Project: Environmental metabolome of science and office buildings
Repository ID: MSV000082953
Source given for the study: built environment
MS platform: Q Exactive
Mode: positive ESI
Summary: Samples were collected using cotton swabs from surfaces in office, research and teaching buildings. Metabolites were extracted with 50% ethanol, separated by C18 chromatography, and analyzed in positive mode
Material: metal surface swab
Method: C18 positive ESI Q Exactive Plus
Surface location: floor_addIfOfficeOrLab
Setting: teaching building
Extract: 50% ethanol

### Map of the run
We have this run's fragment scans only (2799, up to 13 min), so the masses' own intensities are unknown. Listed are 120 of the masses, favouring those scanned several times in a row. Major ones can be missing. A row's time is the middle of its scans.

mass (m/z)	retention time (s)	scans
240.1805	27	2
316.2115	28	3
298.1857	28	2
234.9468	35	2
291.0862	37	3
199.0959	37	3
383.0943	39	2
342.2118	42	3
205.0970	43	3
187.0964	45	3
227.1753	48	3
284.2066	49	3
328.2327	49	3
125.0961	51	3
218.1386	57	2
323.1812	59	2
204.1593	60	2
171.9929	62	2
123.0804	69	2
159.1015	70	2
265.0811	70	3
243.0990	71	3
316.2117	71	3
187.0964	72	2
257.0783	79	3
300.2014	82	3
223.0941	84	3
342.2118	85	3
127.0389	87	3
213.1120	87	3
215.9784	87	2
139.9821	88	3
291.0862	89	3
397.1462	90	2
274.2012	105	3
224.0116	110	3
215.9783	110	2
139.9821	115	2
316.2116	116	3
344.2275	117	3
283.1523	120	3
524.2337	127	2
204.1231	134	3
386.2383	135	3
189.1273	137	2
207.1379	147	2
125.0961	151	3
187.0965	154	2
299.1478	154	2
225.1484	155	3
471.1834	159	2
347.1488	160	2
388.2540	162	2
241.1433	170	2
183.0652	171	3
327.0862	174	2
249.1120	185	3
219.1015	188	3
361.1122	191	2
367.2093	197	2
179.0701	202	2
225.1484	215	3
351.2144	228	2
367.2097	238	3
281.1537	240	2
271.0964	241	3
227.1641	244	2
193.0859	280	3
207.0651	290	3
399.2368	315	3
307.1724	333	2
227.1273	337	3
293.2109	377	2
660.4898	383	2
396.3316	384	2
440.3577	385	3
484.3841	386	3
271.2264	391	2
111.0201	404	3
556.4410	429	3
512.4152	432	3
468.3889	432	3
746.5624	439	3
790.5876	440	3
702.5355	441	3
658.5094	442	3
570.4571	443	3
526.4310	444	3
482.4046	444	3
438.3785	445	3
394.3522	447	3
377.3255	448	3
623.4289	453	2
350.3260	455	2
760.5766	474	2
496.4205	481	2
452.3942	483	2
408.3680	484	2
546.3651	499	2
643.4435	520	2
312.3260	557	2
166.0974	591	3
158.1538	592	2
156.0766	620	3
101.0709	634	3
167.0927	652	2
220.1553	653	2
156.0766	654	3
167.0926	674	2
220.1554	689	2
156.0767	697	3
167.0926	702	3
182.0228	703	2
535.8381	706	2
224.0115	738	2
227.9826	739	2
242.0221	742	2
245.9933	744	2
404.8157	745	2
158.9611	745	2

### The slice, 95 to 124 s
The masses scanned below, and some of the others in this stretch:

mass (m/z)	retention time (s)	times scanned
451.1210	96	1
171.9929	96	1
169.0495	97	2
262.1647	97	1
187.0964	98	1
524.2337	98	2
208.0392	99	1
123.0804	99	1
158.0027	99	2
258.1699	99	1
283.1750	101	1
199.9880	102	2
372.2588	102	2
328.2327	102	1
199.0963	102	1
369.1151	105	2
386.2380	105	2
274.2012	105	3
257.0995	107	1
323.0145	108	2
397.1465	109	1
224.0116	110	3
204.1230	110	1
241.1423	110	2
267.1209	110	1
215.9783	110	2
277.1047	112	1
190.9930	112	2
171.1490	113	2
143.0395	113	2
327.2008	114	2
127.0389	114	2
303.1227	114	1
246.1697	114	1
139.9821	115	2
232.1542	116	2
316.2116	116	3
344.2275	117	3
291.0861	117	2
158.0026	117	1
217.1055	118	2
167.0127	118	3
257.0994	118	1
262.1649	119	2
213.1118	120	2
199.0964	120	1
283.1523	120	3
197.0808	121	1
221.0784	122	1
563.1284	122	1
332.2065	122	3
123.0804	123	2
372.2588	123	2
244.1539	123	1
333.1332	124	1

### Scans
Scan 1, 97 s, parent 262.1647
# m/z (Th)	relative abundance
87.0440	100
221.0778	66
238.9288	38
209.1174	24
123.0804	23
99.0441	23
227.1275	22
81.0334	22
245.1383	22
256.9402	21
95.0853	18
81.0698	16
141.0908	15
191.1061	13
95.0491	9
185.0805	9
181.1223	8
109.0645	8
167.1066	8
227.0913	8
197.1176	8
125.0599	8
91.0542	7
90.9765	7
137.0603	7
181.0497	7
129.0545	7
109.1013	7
C12H24NO5+; most likely C12H20O5 as [M+NH4]+. No structure assigned.
Fragment ions:
81.0334 = C5H5O+
81.0698 = C6H9+ (C6H15NO5 lost)
87.0440 = C4H7O2+ (C8H17NO3 lost)
91.0542 = C7H7+
95.0491 = C6H7O+
95.0853 = C7H11+ (C5H13NO5 lost)
99.0441 = C5H7O2+ (C7H17NO3 lost)
109.0645 = C7H9O+
109.1013 = C8H13+ (C4H11NO5 lost)
123.0804 = C8H11O+
125.0599 = C7H9O2+
129.0545 = C6H9O3+ (C6H15NO2 lost)
137.0603 = C8H9O2+
141.0908 = C8H13O2+ (C4H11NO3 lost)
167.1066 = C10H15O2+
181.1223 = C11H17O2+
185.0805 = C9H13O4+
191.1061 = C12H15O2+
197.1176 = C11H17O3+
209.1174 = C12H17O3+ (2 H2O + NH3 lost)
227.1275 = C12H19O4+ (H2O + NH3 lost)
245.1383 = C12H21O5+ (NH3 lost)

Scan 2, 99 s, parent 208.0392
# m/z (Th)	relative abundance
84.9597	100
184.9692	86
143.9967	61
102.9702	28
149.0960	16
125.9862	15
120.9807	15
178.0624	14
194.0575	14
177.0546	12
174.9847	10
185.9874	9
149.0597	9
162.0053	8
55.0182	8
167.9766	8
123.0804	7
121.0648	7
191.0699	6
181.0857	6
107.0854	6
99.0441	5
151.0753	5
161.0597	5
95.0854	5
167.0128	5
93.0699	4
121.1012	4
Small ions: 55.0182 C3H3O+.

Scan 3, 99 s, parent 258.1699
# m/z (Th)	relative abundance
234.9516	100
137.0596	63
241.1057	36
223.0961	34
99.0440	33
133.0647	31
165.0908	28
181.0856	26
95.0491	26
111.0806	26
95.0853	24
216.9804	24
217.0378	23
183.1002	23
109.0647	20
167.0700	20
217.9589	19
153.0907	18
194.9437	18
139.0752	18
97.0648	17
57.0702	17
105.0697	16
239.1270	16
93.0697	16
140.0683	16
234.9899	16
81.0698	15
Ion formula probably C13H24NO4+.
Fragment ions:
57.0702 = C4H9+
81.0698 = C6H9+ (C7H15NO4 lost)
93.0697 = C7H9+ (C6H15NO4 lost)
95.0491 = C6H7O+ (C7H17NO3 lost)
95.0853 = C7H11+ (C6H13NO4 lost)
97.0648 = C6H9O+ (C7H15NO3 lost)
99.0440 = C5H7O2+ (C8H17NO2 lost)
105.0697 = C8H9+
109.0647 = C7H9O+ (C6H15NO3 lost)
111.0806 = C7H11O+ (C6H13NO3 lost)
133.0647 = C9H9O+
137.0596 = C8H9O2+
139.0752 = C8H11O2+ (C5H13NO2 lost)
153.0907 = C9H13O2+ (C4H11NO2 lost)
165.0908 = C10H13O2+
181.0856 = C10H13O3+

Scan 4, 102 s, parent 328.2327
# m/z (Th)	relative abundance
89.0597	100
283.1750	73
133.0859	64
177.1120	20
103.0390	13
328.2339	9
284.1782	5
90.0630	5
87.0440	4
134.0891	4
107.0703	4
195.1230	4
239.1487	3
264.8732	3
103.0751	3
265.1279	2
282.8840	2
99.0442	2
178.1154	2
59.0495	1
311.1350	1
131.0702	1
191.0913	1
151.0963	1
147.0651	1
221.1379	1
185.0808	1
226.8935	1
[M+NH4]+ of C14H30O7; best candidate, uncertain: CCOCCOCCOCCOCCOCCOCCO. Likely class: Organooxygen compounds.
Possible structures for C14H30O7 [M+NH4]+ (probability):
CCOCCOCCOCCOCCOCCOCCO (0.62)
something else (0.38)
Fragment ions:
87.0440 = C4H7O2+
89.0597 = C4H9O2+
103.0390 = C4H7O3+
133.0859 = C6H13O3+
177.1120 = C8H17O4+
283.1750 = C12H27O7+ (C2H7N lost)
328.2339 = C14H34NO7+ (precursor)

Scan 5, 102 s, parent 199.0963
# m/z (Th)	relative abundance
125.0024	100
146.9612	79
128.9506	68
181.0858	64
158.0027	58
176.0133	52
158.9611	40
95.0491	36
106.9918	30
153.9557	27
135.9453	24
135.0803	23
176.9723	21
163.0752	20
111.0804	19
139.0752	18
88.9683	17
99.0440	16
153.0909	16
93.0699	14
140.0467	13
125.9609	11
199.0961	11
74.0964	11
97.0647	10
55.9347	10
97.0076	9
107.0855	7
C10H15O4+; most likely C10H14O4 as [M+H]+. No structure assigned. Much of the strong signal is not assigned to this ion.

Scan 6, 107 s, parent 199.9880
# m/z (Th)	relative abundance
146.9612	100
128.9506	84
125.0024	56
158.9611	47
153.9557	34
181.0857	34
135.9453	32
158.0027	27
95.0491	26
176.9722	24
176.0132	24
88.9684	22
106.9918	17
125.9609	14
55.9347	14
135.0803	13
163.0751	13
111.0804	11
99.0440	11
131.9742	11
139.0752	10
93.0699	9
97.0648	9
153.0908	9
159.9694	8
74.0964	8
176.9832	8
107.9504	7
Reads as iron adduct ion (FeC5H8N2O3+).

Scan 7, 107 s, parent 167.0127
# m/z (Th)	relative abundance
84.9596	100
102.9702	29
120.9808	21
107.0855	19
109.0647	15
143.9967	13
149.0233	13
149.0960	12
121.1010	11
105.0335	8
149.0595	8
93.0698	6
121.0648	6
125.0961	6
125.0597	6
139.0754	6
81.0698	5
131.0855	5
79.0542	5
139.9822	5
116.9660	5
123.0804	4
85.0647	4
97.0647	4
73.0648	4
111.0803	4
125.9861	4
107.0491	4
Reads as inorganic or metal-containing ion. This scan alone may not settle the call.

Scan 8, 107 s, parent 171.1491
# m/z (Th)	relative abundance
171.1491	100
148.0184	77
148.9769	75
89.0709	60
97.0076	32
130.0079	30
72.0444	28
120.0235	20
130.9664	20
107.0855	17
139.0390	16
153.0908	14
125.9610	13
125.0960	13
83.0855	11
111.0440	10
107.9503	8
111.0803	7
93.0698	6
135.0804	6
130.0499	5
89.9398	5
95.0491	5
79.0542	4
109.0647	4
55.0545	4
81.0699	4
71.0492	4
Ion formula probably C9H19N2O+. This scan alone may not settle the call. Much of the strong signal is not assigned to this ion.

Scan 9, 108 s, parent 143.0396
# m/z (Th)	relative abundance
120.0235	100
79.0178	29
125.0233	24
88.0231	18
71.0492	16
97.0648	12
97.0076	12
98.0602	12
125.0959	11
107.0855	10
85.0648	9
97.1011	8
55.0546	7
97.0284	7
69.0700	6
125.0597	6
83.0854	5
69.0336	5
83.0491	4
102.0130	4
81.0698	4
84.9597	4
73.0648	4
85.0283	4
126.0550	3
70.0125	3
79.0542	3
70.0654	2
Small ions: 98.0602 C5H8NO+, 97.0648 C6H9O+, 71.0492 C4H7O+, 69.0700 C5H9+.

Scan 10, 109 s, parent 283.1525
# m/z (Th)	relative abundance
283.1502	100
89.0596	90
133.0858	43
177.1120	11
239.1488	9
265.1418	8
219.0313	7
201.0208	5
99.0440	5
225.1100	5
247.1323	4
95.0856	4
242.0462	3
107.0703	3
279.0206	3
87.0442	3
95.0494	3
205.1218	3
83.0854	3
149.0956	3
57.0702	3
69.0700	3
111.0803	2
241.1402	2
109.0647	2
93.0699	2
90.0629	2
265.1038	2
Tentative formulas, best first: C13H24NaO5+ 0.12. Small ions: 133.0858 C6H13O3+, 99.0440 C5H7O2+, 89.0596 C4H9O2+. Often a marker: 133.0858 (polyethylene glycol unit), 89.0596 (polyethylene glycol unit); isomers are possible.

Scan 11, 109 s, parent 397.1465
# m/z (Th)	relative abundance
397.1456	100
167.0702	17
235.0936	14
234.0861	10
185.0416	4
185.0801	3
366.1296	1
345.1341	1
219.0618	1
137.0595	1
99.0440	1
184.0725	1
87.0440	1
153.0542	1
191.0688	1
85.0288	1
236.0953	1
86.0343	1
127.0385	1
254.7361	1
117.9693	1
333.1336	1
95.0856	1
[M+Na]+ of C17H26O9; a weak lead is Dihydrosyringin, COc1cc(CCCO)cc(OC)c1OC1OC(CO)C(O)C(O)C1O or something close to it.
Possible structures for C17H26O9 [M+Na]+ (probability):
Dihydrosyringin, COc1cc(CCCO)cc(OC)c1OC1OC(CO)C(O)C(O)C1O (0.41)
something else (0.59)
Fragment ions:
85.0288 = C4H5O2+
87.0440 = C4H7O2+
99.0440 = C5H7O2+
137.0595 = C8H9O2+
153.0542 = C8H9O3+
167.0702 = C9H11O3+
185.0416 = C6H10NaO5+
185.0801 = C9H13O4+
219.0618 = C10H12NaO4+ (C7H14O5 lost)
234.0861 = C11H15NaO4+•
235.0936 = C11H16NaO4+ (C6H10O5 lost)
397.1456 = C17H26NaO9+ (precursor)

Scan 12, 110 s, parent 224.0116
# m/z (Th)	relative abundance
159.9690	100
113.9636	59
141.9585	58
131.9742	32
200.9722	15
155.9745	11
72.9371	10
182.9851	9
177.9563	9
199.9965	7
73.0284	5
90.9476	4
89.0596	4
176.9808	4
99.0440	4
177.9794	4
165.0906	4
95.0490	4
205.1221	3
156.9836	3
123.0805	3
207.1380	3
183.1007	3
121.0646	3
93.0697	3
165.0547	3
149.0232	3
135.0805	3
Reads as iron adduct ion (FeC7H10N3O2+).

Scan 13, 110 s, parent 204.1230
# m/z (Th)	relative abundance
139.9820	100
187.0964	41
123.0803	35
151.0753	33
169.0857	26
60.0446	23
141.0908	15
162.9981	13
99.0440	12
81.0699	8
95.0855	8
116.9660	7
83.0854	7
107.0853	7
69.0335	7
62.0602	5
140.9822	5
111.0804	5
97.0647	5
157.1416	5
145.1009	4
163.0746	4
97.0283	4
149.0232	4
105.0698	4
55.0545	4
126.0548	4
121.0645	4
Ion formula C9H18NO4+; adduct and structure open.
Fragment ions:
69.0335 = C4H5O+ (C5H13NO3 lost)
81.0699 = C6H9+ (C3H9NO4 lost)
83.0854 = C6H11+ (C3H7NO4 lost)
95.0855 = C7H11+ (C2H7NO4 lost)
97.0283 = C5H5O2+
97.0647 = C6H9O+ (C3H9NO3 lost)
99.0440 = C5H7O2+ (C4H11NO2 lost)
107.0853 = C8H11+
111.0804 = C7H11O+ (C2H7NO3 lost)
123.0803 = C8H11O+
141.0908 = C8H13O2+ (CH5NO2 lost)
151.0753 = C9H11O2+ (2 H2O + NH3 lost)
169.0857 = C9H13O3+ (H2O + NH3 lost)
187.0964 = C9H15O4+ (NH3 lost)

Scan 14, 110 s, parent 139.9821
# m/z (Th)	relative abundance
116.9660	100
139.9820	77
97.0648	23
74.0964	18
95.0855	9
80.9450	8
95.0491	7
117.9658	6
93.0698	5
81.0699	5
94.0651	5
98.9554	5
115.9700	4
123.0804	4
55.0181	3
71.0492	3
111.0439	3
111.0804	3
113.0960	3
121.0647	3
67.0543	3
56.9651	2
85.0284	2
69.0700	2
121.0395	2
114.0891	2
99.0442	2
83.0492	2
Not annotated.

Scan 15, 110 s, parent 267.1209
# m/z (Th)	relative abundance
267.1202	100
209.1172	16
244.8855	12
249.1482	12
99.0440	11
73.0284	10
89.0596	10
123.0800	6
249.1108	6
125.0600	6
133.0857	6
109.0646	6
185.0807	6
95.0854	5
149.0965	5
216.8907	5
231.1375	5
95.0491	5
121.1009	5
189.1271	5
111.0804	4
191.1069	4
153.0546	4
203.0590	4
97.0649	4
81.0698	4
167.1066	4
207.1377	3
Ion formula probably C12H20NaO5+. This scan alone may not settle the call.
Fragment ions:
73.0284 = C3H5O2+ (C9H15NaO3 lost)
81.0698 = C6H9+ (C6H11NaO5 lost)
89.0596 = C4H9O2+ (C8H11NaO3 lost)
95.0491 = C6H7O+ (C6H13NaO4 lost)
95.0854 = C7H11+ (C5H9NaO5 lost)
97.0649 = C6H9O+ (C6H11NaO4 lost)
99.0440 = C5H7O2+ (C7H13NaO3 lost)
109.0646 = C7H9O+ (C5H11NaO4 lost)
111.0804 = C7H11O+ (C5H9NaO4 lost)
121.1009 = C9H13+ (C3H7NaO5 lost)
123.0800 = C8H11O+ (C4H9NaO4 lost)
125.0600 = C7H9O2+ (C5H11NaO3 lost)
133.0857 = C6H13O3+ (C6H7NaO2 lost)
149.0965 = C10H13O+
153.0546 = C8H9O3+
167.1066 = C10H15O2+ (C2H5NaO3 lost)
185.0807 = C9H13O4+ (C3H7NaO lost)
191.1069 = C12H15O2+
209.1172 = C12H17O3+
267.1202 = C12H20NaO5+ (precursor)

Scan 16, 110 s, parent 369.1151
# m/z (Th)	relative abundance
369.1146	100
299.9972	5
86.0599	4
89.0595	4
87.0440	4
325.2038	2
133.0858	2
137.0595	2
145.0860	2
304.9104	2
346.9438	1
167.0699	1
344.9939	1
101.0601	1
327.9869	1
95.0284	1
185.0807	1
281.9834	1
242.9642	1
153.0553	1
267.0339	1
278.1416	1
Ion formula probably C15H22NaO9+. This scan alone may not settle the call.

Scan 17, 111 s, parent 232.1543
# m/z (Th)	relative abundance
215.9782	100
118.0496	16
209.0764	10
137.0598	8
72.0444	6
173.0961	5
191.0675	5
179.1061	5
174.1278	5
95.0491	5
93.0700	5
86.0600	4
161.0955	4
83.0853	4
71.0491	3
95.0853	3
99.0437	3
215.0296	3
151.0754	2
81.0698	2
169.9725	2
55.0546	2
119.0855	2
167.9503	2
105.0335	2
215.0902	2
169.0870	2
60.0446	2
Ion formula C11H22NO4+; adduct and structure open. This scan alone may not settle the call. Much of the strong signal is not assigned to this ion.

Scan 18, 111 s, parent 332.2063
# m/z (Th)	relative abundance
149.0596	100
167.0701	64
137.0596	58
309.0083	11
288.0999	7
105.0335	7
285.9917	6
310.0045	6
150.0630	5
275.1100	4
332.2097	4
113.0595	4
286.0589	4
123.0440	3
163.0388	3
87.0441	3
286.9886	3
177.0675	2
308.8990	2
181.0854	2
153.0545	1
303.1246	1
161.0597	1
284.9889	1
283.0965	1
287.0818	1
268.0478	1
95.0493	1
C16H30NO6+; most likely C16H26O6 as [M+NH4]+. No structure assigned. This scan alone may not settle the call.
Fragment ions:
105.0335 = C7H5O+
137.0596 = C8H9O2+
149.0596 = C9H9O2+
167.0701 = C9H11O3+
332.2097 = C16H30NO6+ (precursor)

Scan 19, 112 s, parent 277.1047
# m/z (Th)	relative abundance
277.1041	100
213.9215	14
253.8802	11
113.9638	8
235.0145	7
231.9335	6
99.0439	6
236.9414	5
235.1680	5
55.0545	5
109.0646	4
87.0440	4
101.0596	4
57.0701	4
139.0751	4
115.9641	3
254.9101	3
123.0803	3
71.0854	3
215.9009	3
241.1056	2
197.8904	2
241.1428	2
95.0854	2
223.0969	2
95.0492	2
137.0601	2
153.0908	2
Ion formula probably C13H18NaO5+. This scan alone may not settle the call.

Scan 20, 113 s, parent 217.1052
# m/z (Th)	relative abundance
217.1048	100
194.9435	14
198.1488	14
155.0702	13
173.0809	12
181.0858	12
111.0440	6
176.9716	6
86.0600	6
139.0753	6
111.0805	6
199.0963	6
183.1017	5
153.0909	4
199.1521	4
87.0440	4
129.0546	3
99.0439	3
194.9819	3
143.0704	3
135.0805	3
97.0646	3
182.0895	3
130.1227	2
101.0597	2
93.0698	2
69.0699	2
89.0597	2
Ion formula probably C9H14N4NaO+. This scan alone may not settle the call.

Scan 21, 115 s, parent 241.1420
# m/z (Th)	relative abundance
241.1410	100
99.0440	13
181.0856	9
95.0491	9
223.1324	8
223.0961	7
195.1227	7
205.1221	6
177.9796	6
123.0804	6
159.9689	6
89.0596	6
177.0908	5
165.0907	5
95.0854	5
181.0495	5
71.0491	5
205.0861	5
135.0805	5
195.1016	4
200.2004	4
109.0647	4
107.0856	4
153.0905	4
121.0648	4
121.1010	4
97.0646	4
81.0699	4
Neutral losses: H2O to 223.1324. Small ions: 135.0805 C9H11O+, 123.0804 C8H11O+, 121.1010 C9H13+, 121.0648 C8H9O+, 109.0647 C7H9O+, 107.0856 C8H11+, 99.0440 C5H7O2+, 97.0646 C6H9O+, 95.0854 C7H11+, 95.0491 C6H7O+, 89.0596 C4H9O2+, 81.0699 C6H9+, 71.0491 C4H7O+. Often a marker: 89.0596 (polyethylene glycol unit); isomers are possible.

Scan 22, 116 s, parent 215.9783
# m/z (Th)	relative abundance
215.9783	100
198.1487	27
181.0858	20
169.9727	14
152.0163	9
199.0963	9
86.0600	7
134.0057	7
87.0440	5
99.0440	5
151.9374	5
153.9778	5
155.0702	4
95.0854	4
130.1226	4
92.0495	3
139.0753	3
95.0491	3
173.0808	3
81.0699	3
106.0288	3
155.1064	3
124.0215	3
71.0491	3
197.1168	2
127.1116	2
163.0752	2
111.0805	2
Ion formula C7H6NO3S2+; adduct and structure open.

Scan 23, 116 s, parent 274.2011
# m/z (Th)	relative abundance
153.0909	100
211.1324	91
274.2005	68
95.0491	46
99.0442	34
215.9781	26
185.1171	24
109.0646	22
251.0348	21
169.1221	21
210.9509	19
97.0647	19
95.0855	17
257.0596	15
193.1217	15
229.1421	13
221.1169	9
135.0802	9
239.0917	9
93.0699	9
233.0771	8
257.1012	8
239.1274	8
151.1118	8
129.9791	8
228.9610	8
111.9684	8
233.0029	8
C14H28NO4+; most likely C14H24O4 as [M+NH4]+. No structure assigned.
Fragment ions:
93.0699 = C7H9+
95.0491 = C6H7O+
95.0855 = C7H11+ (C7H17NO4 lost)
97.0647 = C6H9O+ (C8H19NO3 lost)
99.0442 = C5H7O2+ (C9H21NO2 lost)
109.0646 = C7H9O+
135.0802 = C9H11O+
169.1221 = C10H17O2+ (C4H11NO2 lost)
185.1171 = C10H17O3+ (C4H11NO lost)
193.1217 = C12H17O2+
211.1324 = C12H19O3+
274.2005 = C14H28NO4+ (precursor)

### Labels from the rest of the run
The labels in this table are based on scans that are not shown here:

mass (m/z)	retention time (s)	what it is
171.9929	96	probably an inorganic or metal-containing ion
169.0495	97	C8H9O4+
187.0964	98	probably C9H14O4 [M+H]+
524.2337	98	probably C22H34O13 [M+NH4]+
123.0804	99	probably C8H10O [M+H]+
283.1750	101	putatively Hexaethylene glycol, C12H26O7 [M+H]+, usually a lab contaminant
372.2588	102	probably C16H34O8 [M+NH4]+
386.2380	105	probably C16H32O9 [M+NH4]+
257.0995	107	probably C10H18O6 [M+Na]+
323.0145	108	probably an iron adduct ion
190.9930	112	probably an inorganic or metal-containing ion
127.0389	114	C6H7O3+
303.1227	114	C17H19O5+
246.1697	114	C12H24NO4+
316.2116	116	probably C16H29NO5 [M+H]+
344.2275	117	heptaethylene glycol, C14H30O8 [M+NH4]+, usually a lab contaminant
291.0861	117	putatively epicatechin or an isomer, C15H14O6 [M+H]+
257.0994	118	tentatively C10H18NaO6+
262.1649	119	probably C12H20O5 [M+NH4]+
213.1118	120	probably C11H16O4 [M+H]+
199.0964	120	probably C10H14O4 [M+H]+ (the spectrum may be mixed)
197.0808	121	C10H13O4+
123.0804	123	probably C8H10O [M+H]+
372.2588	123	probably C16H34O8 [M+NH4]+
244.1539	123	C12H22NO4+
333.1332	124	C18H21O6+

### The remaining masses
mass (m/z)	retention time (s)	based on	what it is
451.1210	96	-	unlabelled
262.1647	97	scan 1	probably C12H20O5 [M+NH4]+
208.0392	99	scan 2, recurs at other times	unlabelled (perhaps background, or a peak's tail)
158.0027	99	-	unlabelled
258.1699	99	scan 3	tentatively C13H24NO4+
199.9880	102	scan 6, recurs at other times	probably an iron adduct ion (perhaps background, or a peak's tail)
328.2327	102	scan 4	tentatively CCOCCOCCOCCOCCOCCOCCO, C14H30O7 [M+NH4]+, usually a lab contaminant
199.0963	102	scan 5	probably C10H14O4 [M+H]+ (the spectrum may be mixed)
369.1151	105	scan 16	tentatively C15H22NaO9+
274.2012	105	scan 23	probably C14H24O4 [M+NH4]+
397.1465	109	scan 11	tentatively Dihydrosyringin or an isomer, C17H26O9 [M+Na]+
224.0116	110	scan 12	probably an iron adduct ion
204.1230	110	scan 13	C9H18NO4+
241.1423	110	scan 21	unlabelled
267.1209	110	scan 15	tentatively C12H20NaO5+
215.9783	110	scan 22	probably C7H6NO3S2+
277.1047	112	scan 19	tentatively C13H18NaO5+
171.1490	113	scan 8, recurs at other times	tentatively C9H19N2O+ (the spectrum may be mixed) (perhaps background, or a peak's tail)
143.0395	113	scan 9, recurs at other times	unlabelled (perhaps background, or a peak's tail)
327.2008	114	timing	probably [M+H]+ of the molecule that gives 344.2275 (heptaethylene glycol), usually a lab contaminant
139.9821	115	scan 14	unlabelled
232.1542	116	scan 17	probably C11H22NO4+ (the spectrum may be mixed)
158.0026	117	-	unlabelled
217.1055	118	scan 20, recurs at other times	tentatively C9H14N4NaO+ (perhaps background, or a peak's tail)
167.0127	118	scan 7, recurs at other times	probably an inorganic or metal-containing ion (perhaps background, or a peak's tail)
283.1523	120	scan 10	unlabelled
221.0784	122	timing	probably [M+Na]+ of the molecule that gives 199.0964 (C10H14O4)
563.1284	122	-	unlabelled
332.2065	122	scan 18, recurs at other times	probably C16H26O6 [M+NH4]+ (perhaps background, or a peak's tail)

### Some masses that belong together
- At 117 s, 2 masses probably come from one molecule, heptaethylene glycol (C14H30O8), usually a lab contaminant: 344.2275 [M+NH4]+ and 327.2008 [M+H]+.
- At 120 s, 2 masses probably come from one molecule, C10H14O4: 199.0964 [M+H]+ and 221.0784 [M+Na]+.